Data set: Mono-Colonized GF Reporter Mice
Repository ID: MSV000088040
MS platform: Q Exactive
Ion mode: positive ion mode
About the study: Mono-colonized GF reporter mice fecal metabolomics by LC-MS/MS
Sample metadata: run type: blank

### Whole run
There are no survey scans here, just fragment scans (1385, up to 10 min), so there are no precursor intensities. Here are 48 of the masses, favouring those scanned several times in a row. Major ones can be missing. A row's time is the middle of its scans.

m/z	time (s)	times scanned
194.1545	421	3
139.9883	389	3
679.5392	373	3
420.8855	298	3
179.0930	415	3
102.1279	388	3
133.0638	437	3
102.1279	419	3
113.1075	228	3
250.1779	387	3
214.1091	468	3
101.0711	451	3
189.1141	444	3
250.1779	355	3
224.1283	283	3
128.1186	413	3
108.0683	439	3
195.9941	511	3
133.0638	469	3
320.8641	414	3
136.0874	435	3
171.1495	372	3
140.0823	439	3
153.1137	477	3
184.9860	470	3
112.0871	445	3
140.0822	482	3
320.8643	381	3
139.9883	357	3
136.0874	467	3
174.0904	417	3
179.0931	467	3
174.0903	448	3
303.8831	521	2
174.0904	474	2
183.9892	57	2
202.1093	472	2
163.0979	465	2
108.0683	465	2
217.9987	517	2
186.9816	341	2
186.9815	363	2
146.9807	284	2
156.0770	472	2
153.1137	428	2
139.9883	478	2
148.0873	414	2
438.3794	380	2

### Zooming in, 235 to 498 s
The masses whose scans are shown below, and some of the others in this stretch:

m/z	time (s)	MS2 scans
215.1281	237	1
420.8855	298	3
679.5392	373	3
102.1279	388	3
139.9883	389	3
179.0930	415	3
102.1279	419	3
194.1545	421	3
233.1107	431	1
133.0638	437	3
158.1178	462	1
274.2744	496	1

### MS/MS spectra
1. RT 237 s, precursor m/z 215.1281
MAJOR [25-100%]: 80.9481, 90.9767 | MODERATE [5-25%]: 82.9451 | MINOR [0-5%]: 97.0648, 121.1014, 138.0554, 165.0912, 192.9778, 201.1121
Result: Reads as inorganic or metal-containing ion.

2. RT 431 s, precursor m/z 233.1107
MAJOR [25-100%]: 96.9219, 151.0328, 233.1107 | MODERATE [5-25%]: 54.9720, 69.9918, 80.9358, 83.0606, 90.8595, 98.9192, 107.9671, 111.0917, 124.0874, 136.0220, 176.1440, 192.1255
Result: Best ion formula, uncertain: C13H17N2S+. This spectrum alone may not be enough to confirm it.

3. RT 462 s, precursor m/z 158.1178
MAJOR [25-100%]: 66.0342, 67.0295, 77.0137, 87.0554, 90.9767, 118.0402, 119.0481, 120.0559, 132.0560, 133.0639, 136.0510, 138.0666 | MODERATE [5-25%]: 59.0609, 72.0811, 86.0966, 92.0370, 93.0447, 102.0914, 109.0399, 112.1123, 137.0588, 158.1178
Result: Best ion formula, uncertain: C8H16NO2+. This spectrum alone may not be enough to confirm it. Some main peaks are unassigned, so the spectrum may be mixed.

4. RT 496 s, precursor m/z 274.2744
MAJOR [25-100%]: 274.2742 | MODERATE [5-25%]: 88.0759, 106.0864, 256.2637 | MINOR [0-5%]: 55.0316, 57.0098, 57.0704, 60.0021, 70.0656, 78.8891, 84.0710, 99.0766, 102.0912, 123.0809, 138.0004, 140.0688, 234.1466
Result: [M+H]+ of C16H35NO2; a weak lead is Lauryldiethanolamine, CCCCCCCCCCCCN(CCO)CCO or something close to it.
Assigned peaks:
  57.0704: C4H9+
  70.0656: C4H8N+
  88.0759: C4H10NO+
  102.0912: C5H12NO+
  106.0864: C4H12NO2+
  256.2637: C16H34NO+
  274.2742: precursor
Ranked candidates:
  Lauryldiethanolamine, CCCCCCCCCCCCN(CCO)CCO as [M+H]+ (43%)
  Palmitic acid, CCCCCCCCCCCCCCCC(=O)O as [M+NH4]+ (32%)
  other (25%)

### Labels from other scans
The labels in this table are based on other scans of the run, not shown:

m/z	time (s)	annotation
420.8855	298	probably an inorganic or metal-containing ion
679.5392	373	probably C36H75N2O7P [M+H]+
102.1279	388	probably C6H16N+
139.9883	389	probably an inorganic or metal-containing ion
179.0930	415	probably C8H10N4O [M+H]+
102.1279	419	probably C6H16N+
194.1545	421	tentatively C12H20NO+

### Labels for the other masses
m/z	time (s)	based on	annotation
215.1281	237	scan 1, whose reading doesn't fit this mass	no label
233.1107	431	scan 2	tentatively C13H17N2S+
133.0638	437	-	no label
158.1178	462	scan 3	tentatively C8H16NO2+ (the spectrum may be mixed)
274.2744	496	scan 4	tentatively Lauryldiethanolamine or an isomer, C16H35NO2 [M+H]+, usually a lab contaminant